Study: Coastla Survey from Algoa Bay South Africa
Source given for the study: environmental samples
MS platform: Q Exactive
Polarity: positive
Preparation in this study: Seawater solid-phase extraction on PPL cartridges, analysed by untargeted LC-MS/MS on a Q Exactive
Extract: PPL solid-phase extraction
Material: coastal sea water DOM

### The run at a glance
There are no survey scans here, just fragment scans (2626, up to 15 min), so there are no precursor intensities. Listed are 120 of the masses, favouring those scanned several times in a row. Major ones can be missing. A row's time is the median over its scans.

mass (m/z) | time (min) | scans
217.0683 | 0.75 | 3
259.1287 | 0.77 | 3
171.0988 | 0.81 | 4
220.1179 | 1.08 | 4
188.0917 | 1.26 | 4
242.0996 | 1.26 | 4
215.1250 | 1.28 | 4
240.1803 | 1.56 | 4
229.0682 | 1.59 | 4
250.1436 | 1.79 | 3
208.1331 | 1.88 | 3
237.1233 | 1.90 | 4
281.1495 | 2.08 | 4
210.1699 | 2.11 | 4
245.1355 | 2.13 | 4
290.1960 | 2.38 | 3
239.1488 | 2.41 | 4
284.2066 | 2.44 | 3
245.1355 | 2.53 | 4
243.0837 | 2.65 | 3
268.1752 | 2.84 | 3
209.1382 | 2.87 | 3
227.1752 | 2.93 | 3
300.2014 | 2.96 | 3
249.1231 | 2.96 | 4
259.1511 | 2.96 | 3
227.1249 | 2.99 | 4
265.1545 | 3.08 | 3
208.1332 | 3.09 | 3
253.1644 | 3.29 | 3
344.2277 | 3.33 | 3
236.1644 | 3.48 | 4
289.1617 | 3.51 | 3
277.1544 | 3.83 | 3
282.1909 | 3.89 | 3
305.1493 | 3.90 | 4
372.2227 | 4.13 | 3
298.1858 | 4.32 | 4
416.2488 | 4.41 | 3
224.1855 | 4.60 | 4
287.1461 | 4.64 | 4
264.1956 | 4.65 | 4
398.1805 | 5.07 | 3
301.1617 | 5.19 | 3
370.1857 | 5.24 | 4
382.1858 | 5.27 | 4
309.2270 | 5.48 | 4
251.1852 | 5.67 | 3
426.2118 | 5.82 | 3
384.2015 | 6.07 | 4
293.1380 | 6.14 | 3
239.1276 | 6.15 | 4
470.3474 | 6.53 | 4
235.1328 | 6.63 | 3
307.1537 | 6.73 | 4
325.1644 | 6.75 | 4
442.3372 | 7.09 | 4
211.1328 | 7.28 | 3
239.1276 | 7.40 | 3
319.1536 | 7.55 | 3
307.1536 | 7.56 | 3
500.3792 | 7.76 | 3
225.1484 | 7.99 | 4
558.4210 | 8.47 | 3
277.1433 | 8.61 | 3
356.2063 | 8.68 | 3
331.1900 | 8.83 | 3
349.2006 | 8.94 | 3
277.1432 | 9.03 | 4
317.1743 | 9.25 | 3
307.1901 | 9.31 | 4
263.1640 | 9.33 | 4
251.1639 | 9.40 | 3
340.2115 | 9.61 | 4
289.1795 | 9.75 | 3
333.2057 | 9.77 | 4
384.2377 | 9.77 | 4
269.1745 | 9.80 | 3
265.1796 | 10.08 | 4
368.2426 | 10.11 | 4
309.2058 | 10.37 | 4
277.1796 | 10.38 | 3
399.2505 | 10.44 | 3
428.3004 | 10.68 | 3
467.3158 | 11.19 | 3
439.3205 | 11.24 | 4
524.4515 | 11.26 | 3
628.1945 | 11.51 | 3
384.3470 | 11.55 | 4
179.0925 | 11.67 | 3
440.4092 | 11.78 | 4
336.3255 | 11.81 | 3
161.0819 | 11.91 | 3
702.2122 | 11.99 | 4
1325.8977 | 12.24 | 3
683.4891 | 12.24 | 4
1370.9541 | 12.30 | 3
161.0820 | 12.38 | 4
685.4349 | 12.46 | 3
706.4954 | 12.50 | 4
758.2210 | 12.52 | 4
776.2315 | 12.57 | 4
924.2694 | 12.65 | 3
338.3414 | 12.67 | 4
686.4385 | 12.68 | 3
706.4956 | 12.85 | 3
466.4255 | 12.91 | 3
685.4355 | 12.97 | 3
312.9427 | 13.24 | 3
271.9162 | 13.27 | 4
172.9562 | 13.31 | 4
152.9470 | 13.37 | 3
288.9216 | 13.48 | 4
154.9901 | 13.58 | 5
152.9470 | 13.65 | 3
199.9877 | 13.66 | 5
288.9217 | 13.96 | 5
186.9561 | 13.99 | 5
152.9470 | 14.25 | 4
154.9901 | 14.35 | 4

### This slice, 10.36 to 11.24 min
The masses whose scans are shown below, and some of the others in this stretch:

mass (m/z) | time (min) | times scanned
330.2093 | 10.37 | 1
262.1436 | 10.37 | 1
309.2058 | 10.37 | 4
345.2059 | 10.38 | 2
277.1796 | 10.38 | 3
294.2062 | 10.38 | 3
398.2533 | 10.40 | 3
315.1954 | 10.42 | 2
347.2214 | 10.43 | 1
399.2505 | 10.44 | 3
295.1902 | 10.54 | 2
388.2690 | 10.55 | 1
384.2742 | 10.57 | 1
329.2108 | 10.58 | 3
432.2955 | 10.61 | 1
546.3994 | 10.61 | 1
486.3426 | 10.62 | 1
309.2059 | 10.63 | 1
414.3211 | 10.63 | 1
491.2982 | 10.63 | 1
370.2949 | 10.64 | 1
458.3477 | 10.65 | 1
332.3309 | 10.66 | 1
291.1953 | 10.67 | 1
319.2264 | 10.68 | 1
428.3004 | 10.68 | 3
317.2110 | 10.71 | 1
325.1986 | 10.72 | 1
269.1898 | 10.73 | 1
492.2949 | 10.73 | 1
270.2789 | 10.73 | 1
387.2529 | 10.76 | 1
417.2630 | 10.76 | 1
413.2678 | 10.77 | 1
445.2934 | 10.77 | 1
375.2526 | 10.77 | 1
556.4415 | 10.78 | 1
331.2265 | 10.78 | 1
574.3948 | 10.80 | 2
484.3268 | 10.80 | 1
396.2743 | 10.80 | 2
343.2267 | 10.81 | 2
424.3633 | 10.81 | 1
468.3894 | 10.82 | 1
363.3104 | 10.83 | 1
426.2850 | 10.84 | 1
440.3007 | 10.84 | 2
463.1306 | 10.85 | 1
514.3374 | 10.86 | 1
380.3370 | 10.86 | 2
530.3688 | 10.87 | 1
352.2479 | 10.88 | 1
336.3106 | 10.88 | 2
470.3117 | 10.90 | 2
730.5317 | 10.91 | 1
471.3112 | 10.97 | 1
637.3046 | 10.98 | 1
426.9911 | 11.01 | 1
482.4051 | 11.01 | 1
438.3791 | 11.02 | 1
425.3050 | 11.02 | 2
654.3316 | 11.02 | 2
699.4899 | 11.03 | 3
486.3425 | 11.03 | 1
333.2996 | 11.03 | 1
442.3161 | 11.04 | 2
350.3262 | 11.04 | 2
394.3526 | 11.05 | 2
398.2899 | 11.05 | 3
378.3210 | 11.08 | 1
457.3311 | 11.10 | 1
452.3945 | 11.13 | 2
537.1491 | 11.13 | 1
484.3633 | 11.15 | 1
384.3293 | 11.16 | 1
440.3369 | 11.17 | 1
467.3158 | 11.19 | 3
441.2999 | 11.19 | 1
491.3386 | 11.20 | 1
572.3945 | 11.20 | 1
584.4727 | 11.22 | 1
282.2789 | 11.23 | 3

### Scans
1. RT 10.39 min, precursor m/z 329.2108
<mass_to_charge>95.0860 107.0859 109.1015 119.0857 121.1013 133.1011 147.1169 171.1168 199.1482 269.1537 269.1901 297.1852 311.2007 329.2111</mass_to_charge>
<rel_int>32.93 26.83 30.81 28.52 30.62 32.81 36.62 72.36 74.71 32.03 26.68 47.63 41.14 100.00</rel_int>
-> Level 3: related to the [M+H-H2O]+ ion of 7-hydroxy-10-(hydroxymethyl)-4,8,11,15-tetramethylbicyclo[11.2.0]pentadeca-4,8,14-trien-6-one, CC1=CC(=O)C(O)C(C)=CC(CO)C(C)CC2C=C(C)C2CC1, with +CO (+27.9949 Da). Ion formula C21H29O3+. The scaffold is a hypothesis.
Annotated peaks: 95.0860 = C7H11+; 107.0859 = C8H11+; 109.1015 = C8H13+; 119.0857 = C9H11+; 121.1013 = C9H13+; 147.1169 = C11H15+; 171.1168 = C13H15+; 199.1482 = C15H19+; 269.1537 = C18H21O2+ loss of C3H8O; 311.2007 = C21H27O2+ loss of H2O; 329.2111 = C21H29O3+ (precursor)

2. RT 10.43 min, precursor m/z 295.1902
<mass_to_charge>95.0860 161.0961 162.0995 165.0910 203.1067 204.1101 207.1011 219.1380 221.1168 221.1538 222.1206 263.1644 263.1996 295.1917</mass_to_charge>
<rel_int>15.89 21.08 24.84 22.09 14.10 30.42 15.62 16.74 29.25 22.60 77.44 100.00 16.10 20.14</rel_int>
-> Likely formula C17H26O4 ([M+H]+, ion C17H27O4+). Estimated probability 0.90.
Annotated peaks: 95.0860 = C7H11+; 161.0961 = C11H13O+; 165.0910 = C10H13O2+; 207.1011 = C12H15O3+ loss of C5H12O; 219.1380 = C14H19O2+ loss of C3H8O2; 221.1168 = C13H17O3+ loss of C4H10O; 221.1538 = C14H21O2+ loss of C3H6O2; 263.1644 = C16H23O3+ loss of CH4O; 295.1917 = C17H27O4+ (precursor)

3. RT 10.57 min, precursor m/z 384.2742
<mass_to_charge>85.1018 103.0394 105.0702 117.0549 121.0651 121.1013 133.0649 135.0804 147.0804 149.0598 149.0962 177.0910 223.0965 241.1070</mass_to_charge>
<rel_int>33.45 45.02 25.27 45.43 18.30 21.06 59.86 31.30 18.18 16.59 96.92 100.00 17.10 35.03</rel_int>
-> Likely formula C21H34O5 ([M+NH4]+, ion C21H38NO5+). Estimated probability 0.87.
Annotated peaks: 85.1018 = C6H13+; 103.0394 = C4H7O3+; 105.0702 = C8H9+; 117.0549 = C5H9O3+; 121.0651 = C8H9O+; 121.1013 = C9H13+; 133.0649 = C9H9O+; 135.0804 = C9H11O+; 147.0804 = C10H11O+; 149.0598 = C9H9O2+; 149.0962 = C10H13O+; 177.0910 = C11H13O2+; 241.1070 = C12H17O5+

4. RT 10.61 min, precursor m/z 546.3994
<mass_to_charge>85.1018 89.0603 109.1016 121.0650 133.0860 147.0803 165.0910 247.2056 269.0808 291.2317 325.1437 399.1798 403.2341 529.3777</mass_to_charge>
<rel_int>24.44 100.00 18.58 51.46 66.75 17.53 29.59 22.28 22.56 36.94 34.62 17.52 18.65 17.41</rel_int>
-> Tentatively CCCCCCCCCc1ccc(OCCOCCOCCOCCOCCOCCOCCO)cc1 or a related isomer (C29H52O8, [M+NH4]+). Estimated probability 0.52.
Chance of each structure for C29H52O8 [M+NH4]+: 0.23 CCCCCCCCCc1ccc(OCCOCCOCCOCCOCCOCCOCCO)cc1; 0.11 CCCCCCC(C)(C)c1ccc(OCCOCCOCCOCCOCCOCCOCCO)cc1; 0.05 CCCCCCCCCc1ccccc1OCCOCCOCCOCCOCCOCCOCCO; 0.04 CCC(C)CCC(CC)c1ccc(OCCOCCOCCOCCOCCOCCOCCO)cc1; 0.57 none of these
Annotated peaks: 85.1018 = C6H13+; 109.1016 = C8H13+; 121.0650 = C8H9O+; 147.0803 = C10H11O+; 165.0910 = C10H13O2+; 247.2056 = C17H27O+; 291.2317 = C19H31O2+; 403.2341 = C20H35O8+

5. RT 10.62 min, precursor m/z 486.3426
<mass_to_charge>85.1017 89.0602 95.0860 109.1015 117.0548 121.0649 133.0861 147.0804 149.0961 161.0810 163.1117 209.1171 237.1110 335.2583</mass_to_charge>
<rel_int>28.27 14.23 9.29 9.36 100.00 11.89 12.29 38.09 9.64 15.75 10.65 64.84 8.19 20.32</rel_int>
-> Likely formula C26H44O7 ([M+NH4]+, ion C26H48NO7+). Estimated probability 0.90.
Annotated peaks: 85.1017 = C6H13+; 95.0860 = C7H11+; 109.1015 = C8H13+; 117.0548 = C5H9O3+; 121.0649 = C8H9O+; 147.0804 = C10H11O+; 149.0961 = C10H13O+; 161.0810 = C7H13O4+; 163.1117 = C11H15O+; 209.1171 = C12H17O3+; 335.2583 = C21H35O3+

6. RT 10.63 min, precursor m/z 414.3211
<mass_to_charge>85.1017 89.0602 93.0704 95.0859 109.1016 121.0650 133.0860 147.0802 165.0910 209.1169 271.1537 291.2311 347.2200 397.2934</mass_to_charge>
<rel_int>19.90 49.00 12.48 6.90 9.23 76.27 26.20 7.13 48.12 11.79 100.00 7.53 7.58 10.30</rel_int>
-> Likely formula C23H40O5 ([M+NH4]+, ion C23H44NO5+). Estimated probability 0.97.
Annotated peaks: 85.1017 = C6H13+; 93.0704 = C7H9+; 95.0859 = C7H11+; 109.1016 = C8H13+; 121.0650 = C8H9O+; 147.0802 = C10H11O+; 165.0910 = C10H13O2+; 209.1169 = C12H17O3+; 271.1537 = C14H23O5+

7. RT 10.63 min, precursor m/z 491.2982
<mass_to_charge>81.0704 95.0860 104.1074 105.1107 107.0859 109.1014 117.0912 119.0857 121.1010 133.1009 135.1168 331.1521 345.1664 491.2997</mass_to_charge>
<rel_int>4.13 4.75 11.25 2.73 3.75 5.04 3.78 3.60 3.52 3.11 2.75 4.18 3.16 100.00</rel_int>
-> Comes out with scan 5, and the two masses fit one molecule, C26H44O7, as [M+NH4]+ there and [M+Na]+ here. So this ion is probably C26H44NaO7+.
Annotated peaks: 81.0704 = C6H9+; 95.0860 = C7H11+; 107.0859 = C8H11+; 109.1014 = C8H13+; 117.0912 = C6H13O2+; 119.0857 = C9H11+; 121.1010 = C9H13+; 135.1168 = C10H15+; 331.1521 = C17H24NaO5+; 491.2997 = C26H44NaO7+ (precursor)

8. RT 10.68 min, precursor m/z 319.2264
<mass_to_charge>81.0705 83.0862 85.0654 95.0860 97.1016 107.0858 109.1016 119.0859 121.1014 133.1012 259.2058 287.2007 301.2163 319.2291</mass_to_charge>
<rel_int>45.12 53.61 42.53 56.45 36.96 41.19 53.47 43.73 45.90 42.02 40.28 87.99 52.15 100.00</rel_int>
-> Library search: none. Formula: undetermined. Mass differences fit H2O to 301.2163, CH4O to 287.2007, C2H4O2 to 259.2058. Fragments with one fitting formula: 121.1014 C9H13+, 119.0859 C9H11+, 109.1016 C8H13+, 107.0858 C8H11+, 97.1016 C7H13+, 95.0860 C7H11+.

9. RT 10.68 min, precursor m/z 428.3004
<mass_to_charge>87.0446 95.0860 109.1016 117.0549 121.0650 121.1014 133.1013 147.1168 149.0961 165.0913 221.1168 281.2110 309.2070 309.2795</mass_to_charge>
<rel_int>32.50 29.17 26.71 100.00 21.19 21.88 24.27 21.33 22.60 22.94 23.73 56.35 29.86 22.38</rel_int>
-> Likely formula C23H38O6 ([M+NH4]+, ion C23H42NO6+). This scan alone may not settle the call. Estimated probability 0.80.
Annotated peaks: 87.0446 = C4H7O2+; 95.0860 = C7H11+; 109.1016 = C8H13+; 117.0549 = C5H9O3+; 121.0650 = C8H9O+; 121.1014 = C9H13+; 147.1168 = C11H15+; 149.0961 = C10H13O+; 165.0913 = C10H13O2+; 221.1168 = C13H17O3+; 281.2110 = C17H29O3+; 309.2070 = C18H29O4+; 309.2795 = C20H37O2+

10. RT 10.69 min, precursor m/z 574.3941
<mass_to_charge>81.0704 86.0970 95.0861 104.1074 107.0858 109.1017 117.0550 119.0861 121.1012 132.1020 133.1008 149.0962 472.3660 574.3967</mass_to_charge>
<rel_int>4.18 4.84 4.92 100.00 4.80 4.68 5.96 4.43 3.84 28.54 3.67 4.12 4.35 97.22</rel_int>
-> The ion is C30H56NO9+. This scan alone may not settle the call. Estimated probability 0.96.
Annotated peaks: 81.0704 = C6H9+; 95.0861 = C7H11+; 107.0858 = C8H11+; 109.1017 = C8H13+; 117.0550 = C5H9O3+; 119.0861 = C9H11+; 149.0962 = C10H13O+; 574.3967 = C30H56NO9+ (precursor)

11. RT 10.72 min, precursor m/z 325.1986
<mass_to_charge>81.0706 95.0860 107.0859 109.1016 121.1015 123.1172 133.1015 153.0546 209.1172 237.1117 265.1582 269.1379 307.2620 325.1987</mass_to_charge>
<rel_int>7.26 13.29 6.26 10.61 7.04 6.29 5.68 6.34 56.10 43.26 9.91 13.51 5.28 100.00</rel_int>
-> Ion formula probably C16H30NaO5+. This scan alone may not settle the call.

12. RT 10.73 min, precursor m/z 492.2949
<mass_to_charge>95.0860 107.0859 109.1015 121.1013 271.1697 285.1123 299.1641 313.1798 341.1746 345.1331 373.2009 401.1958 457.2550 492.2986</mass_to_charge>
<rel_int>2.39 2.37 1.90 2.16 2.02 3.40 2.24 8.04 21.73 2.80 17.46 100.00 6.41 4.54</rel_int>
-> Likely formula C27H38O7 ([M+NH4]+, ion C27H42NO7+). Some main peaks are unassigned, so the spectrum may be mixed.

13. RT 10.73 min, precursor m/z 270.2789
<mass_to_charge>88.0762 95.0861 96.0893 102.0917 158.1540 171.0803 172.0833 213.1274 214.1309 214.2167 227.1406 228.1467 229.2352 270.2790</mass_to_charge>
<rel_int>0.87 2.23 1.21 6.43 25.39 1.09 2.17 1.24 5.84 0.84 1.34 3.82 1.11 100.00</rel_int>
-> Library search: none. Tentative formulas, best first: C17H36NO+, score 0.79. Top candidate: [M+H]+ of C17H35NO. Assuming C17H36NO+: peaks explained: 158.1540 C9H20NO+, 102.0917 C5H12NO+, 95.0861 C7H11+.

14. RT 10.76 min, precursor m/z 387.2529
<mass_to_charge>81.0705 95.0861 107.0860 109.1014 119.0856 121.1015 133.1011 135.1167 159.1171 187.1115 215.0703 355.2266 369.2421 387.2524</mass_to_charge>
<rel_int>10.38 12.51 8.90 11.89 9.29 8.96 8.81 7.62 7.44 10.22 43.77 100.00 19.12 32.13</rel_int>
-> The ion is C24H35O4+. Estimated probability 1.00.
Annotated peaks: 81.0705 = C6H9+; 95.0861 = C7H11+; 107.0860 = C8H11+; 109.1014 = C8H13+; 119.0856 = C9H11+; 121.1015 = C9H13+; 135.1167 = C10H15+; 159.1171 = C12H15+; 187.1115 = C13H15O+; 215.0703 = C13H11O3+; 355.2266 = C23H31O3+ loss of CH4O; 369.2421 = C24H33O3+ loss of H2O; 387.2524 = C24H35O4+ (precursor)

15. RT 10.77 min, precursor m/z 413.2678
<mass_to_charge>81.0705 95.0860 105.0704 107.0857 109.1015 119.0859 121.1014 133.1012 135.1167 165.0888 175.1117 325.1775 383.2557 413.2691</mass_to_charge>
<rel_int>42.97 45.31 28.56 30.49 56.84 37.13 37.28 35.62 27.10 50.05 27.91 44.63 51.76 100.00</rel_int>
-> Ion formula probably C26H37O4+. Estimated probability 0.79.
Annotated peaks: 81.0705 = C6H9+; 95.0860 = C7H11+; 105.0704 = C8H9+; 107.0857 = C8H11+; 109.1015 = C8H13+; 119.0859 = C9H11+; 121.1014 = C9H13+; 135.1167 = C10H15+; 175.1117 = C12H15O+; 413.2691 = C26H37O4+ (precursor)

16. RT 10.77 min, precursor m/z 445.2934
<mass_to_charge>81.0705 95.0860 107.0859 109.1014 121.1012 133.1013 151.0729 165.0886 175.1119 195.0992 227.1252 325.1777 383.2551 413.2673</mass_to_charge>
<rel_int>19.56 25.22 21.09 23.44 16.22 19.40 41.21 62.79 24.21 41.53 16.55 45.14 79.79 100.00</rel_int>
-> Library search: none. Tentative formulas, best first: C25H42NaO5+, score 0.10. Mass differences fit CH4O to 413.2673. Fragments with one fitting formula: 121.1012 C9H13+, 109.1014 C8H13+, 107.0859 C8H11+, 95.0860 C7H11+.

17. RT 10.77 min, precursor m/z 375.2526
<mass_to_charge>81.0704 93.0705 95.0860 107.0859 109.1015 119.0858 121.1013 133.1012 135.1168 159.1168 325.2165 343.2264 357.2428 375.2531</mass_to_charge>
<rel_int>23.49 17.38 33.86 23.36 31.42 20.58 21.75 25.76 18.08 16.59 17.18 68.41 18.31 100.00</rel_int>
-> The ion is C23H35O4+. Estimated probability 1.00.
Chance of each structure for C23H34O4 [M+H]+: 0.13 Rostafuroxin, CC12CCC(O)CC1CCC1C2CCC2(C)C(O)(c3ccoc3)CCC12O; 0.05 Calcitroate, C=C1C(=CC=C2CCCC3(C)C2CCC3C(C)CC(=O)O)CC(O)CC1O; 0.82 none of these
Annotated peaks: 81.0704 = C6H9+; 93.0705 = C7H9+; 95.0860 = C7H11+; 107.0859 = C8H11+; 109.1015 = C8H13+; 119.0858 = C9H11+; 121.1013 = C9H13+; 135.1168 = C10H15+; 159.1168 = C12H15+; 325.2165 = C22H29O2+; 343.2264 = C22H31O3+ loss of CH4O; 357.2428 = C23H33O3+ loss of H2O; 375.2531 = C23H35O4+ (precursor)

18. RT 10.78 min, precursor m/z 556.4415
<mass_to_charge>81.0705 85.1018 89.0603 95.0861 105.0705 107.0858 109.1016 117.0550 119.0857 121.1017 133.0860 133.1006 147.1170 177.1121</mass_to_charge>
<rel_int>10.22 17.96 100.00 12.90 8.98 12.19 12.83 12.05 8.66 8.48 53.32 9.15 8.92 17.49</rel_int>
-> Likely formula C28H58O9 ([M+NH4]+, ion C28H62NO9+). Estimated probability 0.90. Likely class: Organooxygen compounds.
Chance of each structure for C28H58O9 [M+NH4]+: 0.50 Octaethylene glycol monododecyl ether, CCCCCCCCCCCCOCCOCCOCCOCCOCCOCCOCCOCCO; 0.50 none of these
Annotated peaks: 81.0705 = C6H9+; 85.1018 = C6H13+; 89.0603 = C4H9O2+; 95.0861 = C7H11+; 105.0705 = C8H9+; 107.0858 = C8H11+; 109.1016 = C8H13+; 117.0550 = C5H9O3+; 119.0857 = C9H11+; 121.1017 = C9H13+; 147.1170 = C11H15+; 177.1121 = C8H17O4+

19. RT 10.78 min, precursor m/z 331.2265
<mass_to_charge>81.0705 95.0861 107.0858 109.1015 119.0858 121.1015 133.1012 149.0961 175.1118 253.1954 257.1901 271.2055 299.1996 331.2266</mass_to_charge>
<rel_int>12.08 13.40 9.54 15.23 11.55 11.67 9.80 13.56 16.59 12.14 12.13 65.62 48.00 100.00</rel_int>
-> The ion is C21H31O3+. Estimated probability 1.00.
Annotated peaks: 81.0705 = C6H9+; 95.0861 = C7H11+; 107.0858 = C8H11+; 109.1015 = C8H13+; 119.0858 = C9H11+; 121.1015 = C9H13+; 149.0961 = C10H13O+; 175.1118 = C12H15O+; 253.1954 = C19H25+ loss of C2H6O3; 257.1901 = C18H25O+ loss of C3H6O2; 271.2055 = C19H27O+ loss of C2H4O2; 331.2266 = C21H31O3+ (precursor)

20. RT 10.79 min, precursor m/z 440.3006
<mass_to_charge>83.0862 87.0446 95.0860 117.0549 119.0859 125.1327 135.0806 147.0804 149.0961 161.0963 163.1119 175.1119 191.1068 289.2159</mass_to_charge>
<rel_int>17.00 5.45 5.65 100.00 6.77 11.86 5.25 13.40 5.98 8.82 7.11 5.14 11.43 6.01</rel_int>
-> Likely formula C24H38O6 ([M+NH4]+, ion C24H42NO6+). Estimated probability 0.96.
Annotated peaks: 83.0862 = C6H11+; 87.0446 = C4H7O2+; 95.0860 = C7H11+; 117.0549 = C5H9O3+; 119.0859 = C9H11+; 125.1327 = C9H17+; 135.0806 = C9H11O+; 147.0804 = C10H11O+; 149.0961 = C10H13O+; 161.0963 = C11H13O+; 163.1119 = C11H15O+; 175.1119 = C12H15O+; 191.1068 = C12H15O2+; 289.2159 = C19H29O2+

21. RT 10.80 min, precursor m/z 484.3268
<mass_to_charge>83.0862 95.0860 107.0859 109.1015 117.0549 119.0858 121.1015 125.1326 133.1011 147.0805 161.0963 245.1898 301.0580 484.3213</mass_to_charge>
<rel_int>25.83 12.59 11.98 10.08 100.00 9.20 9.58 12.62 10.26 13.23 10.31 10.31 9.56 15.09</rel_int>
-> Likely formula C26H42O7 ([M+NH4]+, ion C26H46NO7+). Estimated probability 0.71.
Annotated peaks: 83.0862 = C6H11+; 95.0860 = C7H11+; 107.0859 = C8H11+; 109.1015 = C8H13+; 117.0549 = C5H9O3+; 119.0858 = C9H11+; 121.1015 = C9H13+; 125.1326 = C9H17+; 147.0805 = C10H11O+; 161.0963 = C11H13O+; 245.1898 = C17H25O+

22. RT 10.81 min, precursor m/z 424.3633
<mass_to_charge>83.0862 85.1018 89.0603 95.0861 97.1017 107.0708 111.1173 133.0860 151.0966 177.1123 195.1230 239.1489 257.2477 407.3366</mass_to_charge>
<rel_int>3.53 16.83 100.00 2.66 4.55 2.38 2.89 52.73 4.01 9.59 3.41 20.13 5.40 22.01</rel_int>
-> [M+NH4]+ of C22H46O6; probably Laureth-5, CCCCCCCCCCCCOCCOCCOCCOCCOCCO or a near isomer. Estimated probability 0.81. Likely class: Organooxygen compounds.
Annotated peaks: 85.1018 = C6H13+; 97.1017 = C7H13+; 151.0966 = C6H15O4+; 239.1489 = C10H23O6+; 407.3366 = C22H47O6+ loss of NH3

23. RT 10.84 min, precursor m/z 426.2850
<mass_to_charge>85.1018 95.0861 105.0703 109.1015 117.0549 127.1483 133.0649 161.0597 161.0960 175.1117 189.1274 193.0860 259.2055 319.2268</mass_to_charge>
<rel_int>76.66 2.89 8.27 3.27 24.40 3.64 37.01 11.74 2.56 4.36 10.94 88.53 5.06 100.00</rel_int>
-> Likely formula C23H36O6 ([M+NH4]+, ion C23H40NO6+). Estimated probability 0.92.
Annotated peaks: 85.1018 = C6H13+; 105.0703 = C8H9+; 117.0549 = C5H9O3+; 133.0649 = C9H9O+; 161.0597 = C10H9O2+; 175.1117 = C12H15O+; 189.1274 = C13H17O+; 193.0860 = C11H13O3+; 259.2055 = C18H27O+; 319.2268 = C20H31O3+

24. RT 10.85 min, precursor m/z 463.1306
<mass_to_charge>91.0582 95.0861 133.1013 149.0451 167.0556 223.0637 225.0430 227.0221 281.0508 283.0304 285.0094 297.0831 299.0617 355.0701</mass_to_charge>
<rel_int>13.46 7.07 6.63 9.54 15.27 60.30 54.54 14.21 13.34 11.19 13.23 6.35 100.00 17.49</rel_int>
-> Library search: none. Formula: undetermined. Fragments with one fitting formula: 95.0861 C7H11+.

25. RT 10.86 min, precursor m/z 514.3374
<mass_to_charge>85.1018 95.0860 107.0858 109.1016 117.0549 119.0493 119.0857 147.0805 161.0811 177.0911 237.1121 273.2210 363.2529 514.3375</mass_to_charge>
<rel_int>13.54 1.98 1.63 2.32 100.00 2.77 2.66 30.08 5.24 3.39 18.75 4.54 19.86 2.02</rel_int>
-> Likely formula C27H44O8 ([M+NH4]+, ion C27H48NO8+). Estimated probability 0.96.
Annotated peaks: 85.1018 = C6H13+; 117.0549 = C5H9O3+; 147.0805 = C10H11O+; 161.0811 = C7H13O4+; 237.1121 = C13H17O4+; 273.2210 = C19H29O+; 363.2529 = C22H35O4+; 514.3375 = C27H48NO8+ (precursor)

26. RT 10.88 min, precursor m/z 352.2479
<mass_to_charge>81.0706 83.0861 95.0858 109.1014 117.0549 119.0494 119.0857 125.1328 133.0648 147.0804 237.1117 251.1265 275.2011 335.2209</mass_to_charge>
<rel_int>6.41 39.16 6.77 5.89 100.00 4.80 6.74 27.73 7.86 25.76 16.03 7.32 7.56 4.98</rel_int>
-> Likely formula C20H30O4 ([M+NH4]+, ion C20H34NO4+). Estimated probability 0.95.
Annotated peaks: 81.0706 = C6H9+; 83.0861 = C6H11+; 95.0858 = C7H11+; 109.1014 = C8H13+; 117.0549 = C5H9O3+; 119.0494 = C8H7O+; 119.0857 = C9H11+; 125.1328 = C9H17+; 133.0648 = C9H9O+; 147.0804 = C10H11O+; 237.1117 = C13H17O4+; 275.2011 = C18H27O2+ loss of C2H7NO2

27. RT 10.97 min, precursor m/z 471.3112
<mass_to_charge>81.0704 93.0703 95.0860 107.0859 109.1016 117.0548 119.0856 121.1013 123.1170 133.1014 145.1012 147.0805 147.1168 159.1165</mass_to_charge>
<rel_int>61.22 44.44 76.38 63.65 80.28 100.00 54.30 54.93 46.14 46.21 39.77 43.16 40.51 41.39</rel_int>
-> Ion formula probably C29H43O5+. Another ion of the same compound would help confirm this. Estimated probability 0.68.
Annotated peaks: 81.0704 = C6H9+; 93.0703 = C7H9+; 95.0860 = C7H11+; 107.0859 = C8H11+; 109.1016 = C8H13+; 117.0548 = C5H9O3+; 119.0856 = C9H11+; 121.1013 = C9H13+; 123.1170 = C9H15+; 145.1012 = C11H13+; 147.0805 = C10H11O+; 147.1168 = C11H15+; 159.1165 = C12H15+

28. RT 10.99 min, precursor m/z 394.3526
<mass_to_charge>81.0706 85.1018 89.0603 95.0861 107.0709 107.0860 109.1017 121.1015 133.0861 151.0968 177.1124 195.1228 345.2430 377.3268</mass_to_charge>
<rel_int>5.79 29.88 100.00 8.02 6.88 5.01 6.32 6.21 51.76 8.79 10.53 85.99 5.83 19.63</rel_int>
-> Likely formula C21H44O5 ([M+NH4]+, ion C21H48NO5+). Estimated probability 0.92. Likely class: Organooxygen compounds.
Chance of each structure for C21H44O5 [M+NH4]+: 0.13 2-[2-[2-(2-tridecoxyethoxy)ethoxy]ethoxy]ethanol, CCCCCCCCCCCCCOCCOCCOCCOCCO; 0.06 2-[2-[2-(2-tridecan-7-yloxyethoxy)ethoxy]ethoxy]ethanol, CCCCCCC(CCCCCC)OCCOCCOCCOCCO; 0.04 CCCCCCCCCCCC(C)OCCOCCOCCOCCO (in silico); 0.77 none of these
Annotated peaks: 81.0706 = C6H9+; 85.1018 = C6H13+; 95.0861 = C7H11+; 107.0709 = C4H11O3+; 107.0860 = C8H11+; 109.1017 = C8H13+; 121.1015 = C9H13+; 151.0968 = C6H15O4+; 195.1228 = C8H19O5+; 377.3268 = C21H45O5+ loss of NH3

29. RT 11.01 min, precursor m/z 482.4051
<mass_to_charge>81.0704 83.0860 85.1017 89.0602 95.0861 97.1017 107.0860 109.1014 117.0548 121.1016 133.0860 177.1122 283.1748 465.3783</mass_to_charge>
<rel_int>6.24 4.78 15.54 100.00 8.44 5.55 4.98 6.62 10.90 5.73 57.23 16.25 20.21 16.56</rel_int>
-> Likely formula C25H52O7 ([M+NH4]+, ion C25H56NO7+). Estimated probability 0.94. Likely class: Organooxygen compounds.
Annotated peaks: 81.0704 = C6H9+; 83.0860 = C6H11+; 85.1017 = C6H13+; 95.0861 = C7H11+; 97.1017 = C7H13+; 107.0860 = C8H11+; 109.1014 = C8H13+; 117.0548 = C5H9O3+; 121.1016 = C9H13+; 283.1748 = C12H27O7+; 465.3783 = C25H53O7+ loss of NH3

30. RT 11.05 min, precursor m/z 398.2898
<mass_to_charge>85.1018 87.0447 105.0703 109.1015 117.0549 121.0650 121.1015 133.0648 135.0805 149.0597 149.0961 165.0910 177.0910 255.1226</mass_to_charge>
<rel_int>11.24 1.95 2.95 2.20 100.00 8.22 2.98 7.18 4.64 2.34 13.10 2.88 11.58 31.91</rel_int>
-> Likely formula C22H36O5 ([M+NH4]+, ion C22H40NO5+). Estimated probability 0.99. Likely class: Phenol ethers.
Annotated peaks: 85.1018 = C6H13+; 117.0549 = C5H9O3+; 121.0650 = C8H9O+; 133.0648 = C9H9O+; 135.0805 = C9H11O+; 149.0961 = C10H13O+; 177.0910 = C11H13O2+; 255.1226 = C13H19O5+

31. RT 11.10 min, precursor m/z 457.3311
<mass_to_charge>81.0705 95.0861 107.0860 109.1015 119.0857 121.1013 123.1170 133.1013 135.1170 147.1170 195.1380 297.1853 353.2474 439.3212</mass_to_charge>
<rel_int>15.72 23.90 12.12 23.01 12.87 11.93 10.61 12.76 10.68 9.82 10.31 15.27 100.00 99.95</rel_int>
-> The ion is C29H45O4+. Estimated probability 0.99.
Annotated peaks: 81.0705 = C6H9+; 95.0861 = C7H11+; 107.0860 = C8H11+; 109.1015 = C8H13+; 119.0857 = C9H11+; 121.1013 = C9H13+; 123.1170 = C9H15+; 135.1170 = C10H15+; 147.1170 = C11H15+; 195.1380 = C12H19O2+; 297.1853 = C20H25O2+; 353.2474 = C24H33O2+; 439.3212 = C29H43O3+ loss of H2O

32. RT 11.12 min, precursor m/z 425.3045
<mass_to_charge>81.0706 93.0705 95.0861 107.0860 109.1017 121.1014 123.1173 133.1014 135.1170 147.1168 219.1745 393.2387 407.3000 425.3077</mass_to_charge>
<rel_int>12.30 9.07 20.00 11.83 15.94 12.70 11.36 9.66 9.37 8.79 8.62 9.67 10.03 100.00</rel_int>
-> Ion formula probably C28H41O3+. Estimated probability 0.89.
Annotated peaks: 81.0706 = C6H9+; 93.0705 = C7H9+; 95.0861 = C7H11+; 107.0860 = C8H11+; 109.1017 = C8H13+; 121.1014 = C9H13+; 123.1173 = C9H15+; 135.1170 = C10H15+; 147.1168 = C11H15+; 219.1745 = C15H23O+; 425.3077 = C28H41O3+ (precursor)

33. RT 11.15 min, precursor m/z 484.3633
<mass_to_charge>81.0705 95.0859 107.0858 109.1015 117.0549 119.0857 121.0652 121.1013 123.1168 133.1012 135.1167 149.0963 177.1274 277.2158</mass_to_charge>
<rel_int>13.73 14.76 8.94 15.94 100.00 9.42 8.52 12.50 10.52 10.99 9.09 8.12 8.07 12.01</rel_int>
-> Ion formula probably C27H50NO6+. Estimated probability 0.56.
Annotated peaks: 81.0705 = C6H9+; 95.0859 = C7H11+; 107.0858 = C8H11+; 109.1015 = C8H13+; 117.0549 = C5H9O3+; 119.0857 = C9H11+; 121.0652 = C8H9O+; 121.1013 = C9H13+; 123.1168 = C9H15+; 135.1167 = C10H15+; 149.0963 = C10H13O+; 177.1274 = C12H17O+; 277.2158 = C18H29O2+

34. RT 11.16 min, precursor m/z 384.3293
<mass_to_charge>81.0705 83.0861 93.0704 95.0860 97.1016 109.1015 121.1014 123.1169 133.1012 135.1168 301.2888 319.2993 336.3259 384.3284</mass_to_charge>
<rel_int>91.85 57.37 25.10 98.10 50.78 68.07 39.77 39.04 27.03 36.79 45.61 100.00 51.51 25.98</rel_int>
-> Likely formula C23H45NOS ([M+H]+, ion C23H46NOS+). Estimated probability 0.85.
Annotated peaks: 81.0705 = C6H9+; 83.0861 = C6H11+; 93.0704 = C7H9+; 95.0860 = C7H11+; 97.1016 = C7H13+; 109.1015 = C8H13+; 121.1014 = C9H13+; 123.1169 = C9H15+; 135.1168 = C10H15+; 301.2888 = C22H37+; 319.2993 = C22H39O+; 336.3259 = C22H42NO+ loss of CH4S; 384.3284 = C23H46NOS+ (precursor)

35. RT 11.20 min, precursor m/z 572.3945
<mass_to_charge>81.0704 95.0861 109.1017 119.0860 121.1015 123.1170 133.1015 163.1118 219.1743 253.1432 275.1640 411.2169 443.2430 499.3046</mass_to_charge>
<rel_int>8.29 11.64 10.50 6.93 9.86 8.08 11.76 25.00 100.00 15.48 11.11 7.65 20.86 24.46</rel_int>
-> Likely formula C34H50O6 ([M+NH4]+, ion C34H54NO6+). Estimated probability 0.84.
Annotated peaks: 81.0704 = C6H9+; 95.0861 = C7H11+; 109.1017 = C8H13+; 119.0860 = C9H11+; 121.1015 = C9H13+; 123.1170 = C9H15+; 163.1118 = C11H15O+; 219.1743 = C15H23O+; 253.1432 = C14H21O4+; 275.1640 = C17H23O3+; 443.2430 = C26H35O6+; 499.3046 = C30H43O6+ loss of C4H11N

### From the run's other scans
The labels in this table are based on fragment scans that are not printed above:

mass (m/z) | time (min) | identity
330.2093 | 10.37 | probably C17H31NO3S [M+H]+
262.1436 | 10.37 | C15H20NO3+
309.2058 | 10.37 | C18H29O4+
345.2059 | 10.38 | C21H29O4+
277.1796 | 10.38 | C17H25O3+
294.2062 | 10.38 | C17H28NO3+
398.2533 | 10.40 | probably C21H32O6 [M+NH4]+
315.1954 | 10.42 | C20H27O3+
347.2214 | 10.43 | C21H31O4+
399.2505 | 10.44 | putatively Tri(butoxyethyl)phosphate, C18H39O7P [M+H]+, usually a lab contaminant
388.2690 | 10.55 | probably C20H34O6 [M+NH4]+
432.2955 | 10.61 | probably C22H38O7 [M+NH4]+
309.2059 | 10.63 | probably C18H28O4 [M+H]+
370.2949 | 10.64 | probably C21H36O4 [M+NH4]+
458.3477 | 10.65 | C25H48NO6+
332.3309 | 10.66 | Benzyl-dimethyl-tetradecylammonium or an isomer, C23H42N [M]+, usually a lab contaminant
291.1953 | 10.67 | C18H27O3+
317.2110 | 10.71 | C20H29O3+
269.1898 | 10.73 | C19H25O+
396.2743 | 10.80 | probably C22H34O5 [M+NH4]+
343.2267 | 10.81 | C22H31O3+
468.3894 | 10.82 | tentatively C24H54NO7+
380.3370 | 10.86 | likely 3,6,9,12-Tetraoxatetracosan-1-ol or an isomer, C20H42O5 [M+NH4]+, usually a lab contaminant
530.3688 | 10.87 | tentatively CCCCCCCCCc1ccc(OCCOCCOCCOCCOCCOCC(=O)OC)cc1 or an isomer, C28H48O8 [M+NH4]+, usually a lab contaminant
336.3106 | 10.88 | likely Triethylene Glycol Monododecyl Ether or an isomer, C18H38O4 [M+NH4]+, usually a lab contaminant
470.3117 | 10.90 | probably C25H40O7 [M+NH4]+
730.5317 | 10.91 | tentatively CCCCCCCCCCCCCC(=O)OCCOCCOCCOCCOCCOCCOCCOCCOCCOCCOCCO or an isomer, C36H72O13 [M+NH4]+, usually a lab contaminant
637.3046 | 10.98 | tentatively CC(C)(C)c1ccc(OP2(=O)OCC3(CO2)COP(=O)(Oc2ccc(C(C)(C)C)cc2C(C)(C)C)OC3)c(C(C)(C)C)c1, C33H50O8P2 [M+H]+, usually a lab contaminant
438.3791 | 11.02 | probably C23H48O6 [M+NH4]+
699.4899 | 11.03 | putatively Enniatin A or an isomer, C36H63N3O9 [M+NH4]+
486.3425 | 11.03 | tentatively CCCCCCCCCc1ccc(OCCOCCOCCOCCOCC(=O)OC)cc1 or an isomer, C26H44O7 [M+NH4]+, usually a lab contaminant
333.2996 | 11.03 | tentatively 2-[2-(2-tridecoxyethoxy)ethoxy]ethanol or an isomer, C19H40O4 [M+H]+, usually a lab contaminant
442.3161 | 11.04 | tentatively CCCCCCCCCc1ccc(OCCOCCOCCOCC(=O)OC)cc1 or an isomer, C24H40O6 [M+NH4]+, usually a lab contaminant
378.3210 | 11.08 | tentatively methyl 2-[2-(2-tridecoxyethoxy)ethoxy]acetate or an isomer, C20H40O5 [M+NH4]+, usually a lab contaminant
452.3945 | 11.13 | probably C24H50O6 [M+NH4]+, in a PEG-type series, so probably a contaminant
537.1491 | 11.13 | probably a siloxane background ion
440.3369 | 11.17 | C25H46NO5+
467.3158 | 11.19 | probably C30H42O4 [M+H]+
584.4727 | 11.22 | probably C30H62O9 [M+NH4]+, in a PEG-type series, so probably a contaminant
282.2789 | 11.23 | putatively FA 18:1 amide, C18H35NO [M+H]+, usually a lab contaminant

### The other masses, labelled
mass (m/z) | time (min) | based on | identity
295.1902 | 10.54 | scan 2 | probably C17H26O4 [M+H]+
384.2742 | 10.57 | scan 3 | probably C21H34O5 [M+NH4]+
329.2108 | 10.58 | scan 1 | C21H29O3+
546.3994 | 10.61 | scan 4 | tentatively CCCCCCCCCc1ccc(OCCOCCOCCOCCOCCOCCOCCO)cc1 or an isomer, C29H52O8 [M+NH4]+, usually a lab contaminant
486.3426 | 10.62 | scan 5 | probably C26H44O7 [M+NH4]+, in a PEG-type series, so probably a contaminant
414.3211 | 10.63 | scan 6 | probably C23H40O5 [M+NH4]+
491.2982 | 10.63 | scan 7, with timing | probably [M+Na]+ of the molecule that gives 486.3426 (C26H44O7), in a PEG-type series, so probably a contaminant
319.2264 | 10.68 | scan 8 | not assigned
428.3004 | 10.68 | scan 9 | probably C23H38O6 [M+NH4]+
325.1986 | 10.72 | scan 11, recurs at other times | tentatively C16H30NaO5+ (perhaps background, or a peak's tail)
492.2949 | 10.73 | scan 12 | probably C27H38O7 [M+NH4]+ (the spectrum may be mixed)
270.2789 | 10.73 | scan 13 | not assigned
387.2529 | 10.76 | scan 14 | C24H35O4+
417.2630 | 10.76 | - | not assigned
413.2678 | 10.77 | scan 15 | tentatively C26H37O4+
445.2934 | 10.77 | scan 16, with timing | probably [M+K]+ of the molecule that gives 424.3633 (likely Laureth-5 or an isomer), usually a lab contaminant
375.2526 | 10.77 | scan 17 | C23H35O4+
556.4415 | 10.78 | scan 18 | probably C28H58O9 [M+NH4]+
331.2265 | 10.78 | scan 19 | C21H31O3+
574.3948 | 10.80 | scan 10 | probably C30H56NO9+, in a PEG-type series, so probably a contaminant
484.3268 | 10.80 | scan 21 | probably C26H42O7 [M+NH4]+
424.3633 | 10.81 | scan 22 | likely Laureth-5 or an isomer, C22H46O6 [M+NH4]+, usually a lab contaminant
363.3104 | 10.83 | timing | probably [M+H]+ of the molecule that gives 380.3370 (likely 3,6,9,12-Tetraoxatetracosan-1-ol or an isomer), usually a lab contaminant
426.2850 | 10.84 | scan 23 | probably C23H36O6 [M+NH4]+
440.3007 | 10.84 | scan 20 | probably C24H38O6 [M+NH4]+
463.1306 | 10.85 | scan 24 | not assigned
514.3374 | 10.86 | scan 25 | probably C27H44O8 [M+NH4]+
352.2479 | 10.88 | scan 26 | probably C20H30O4 [M+NH4]+
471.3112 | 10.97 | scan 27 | tentatively C29H43O5+
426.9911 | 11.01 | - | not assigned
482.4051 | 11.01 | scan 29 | probably C25H52O7 [M+NH4]+
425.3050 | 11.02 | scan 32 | tentatively C28H41O3+
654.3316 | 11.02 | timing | probably [M+NH4]+ of the molecule that gives 637.3046 (C33H50O8P2), usually a lab contaminant
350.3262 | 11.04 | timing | probably [M+NH4]+ of the molecule that gives 333.2996 (tentatively 2-[2-(2-tridecoxyethoxy)ethoxy]ethanol or an isomer), usually a lab contaminant
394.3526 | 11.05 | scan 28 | probably C21H44O5 [M+NH4]+
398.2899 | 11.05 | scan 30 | probably C22H36O5 [M+NH4]+, in a PEG-type series, so probably a contaminant
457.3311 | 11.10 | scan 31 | C29H45O4+
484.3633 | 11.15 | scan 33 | tentatively C27H50NO6+
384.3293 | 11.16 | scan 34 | probably C23H45NOS [M+H]+
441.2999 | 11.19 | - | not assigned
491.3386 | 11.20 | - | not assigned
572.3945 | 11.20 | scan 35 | probably C34H50O6 [M+NH4]+

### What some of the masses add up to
- At 10.62 min, 2 masses probably come from one molecule, C26H44O7, in a PEG-type series, so probably a contaminant: 486.3426 [M+NH4]+ and 491.2982 [M+Na]+.
- At 10.81 min, 2 masses probably come from one molecule, likely Laureth-5 or an isomer (C22H46O6), usually a lab contaminant: 424.3633 [M+NH4]+ and 445.2934 [M+K]+.
- At 10.86 min, 2 masses probably come from one molecule, likely 3,6,9,12-Tetraoxatetracosan-1-ol or an isomer (C20H42O5), usually a lab contaminant: 380.3370 [M+NH4]+ and 363.3104 [M+H]+.
- At 10.98 min, 2 masses probably come from one molecule, tentatively CC(C)(C)c1ccc(OP2(=O)OCC3(CO2)COP(=O)(Oc2ccc(C(C)(C)C)cc2C(C)(C)C)OC3)c(C(C)(C)C)c1 (C33H50O8P2), usually a lab contaminant: 637.3046 [M+H]+ and 654.3316 [M+NH4]+.
- At 11.03 min, 2 masses probably come from one molecule, tentatively 2-[2-(2-tridecoxyethoxy)ethoxy]ethanol or an isomer (C19H40O4), usually a lab contaminant: 333.2996 [M+H]+ and 350.3262 [M+NH4]+.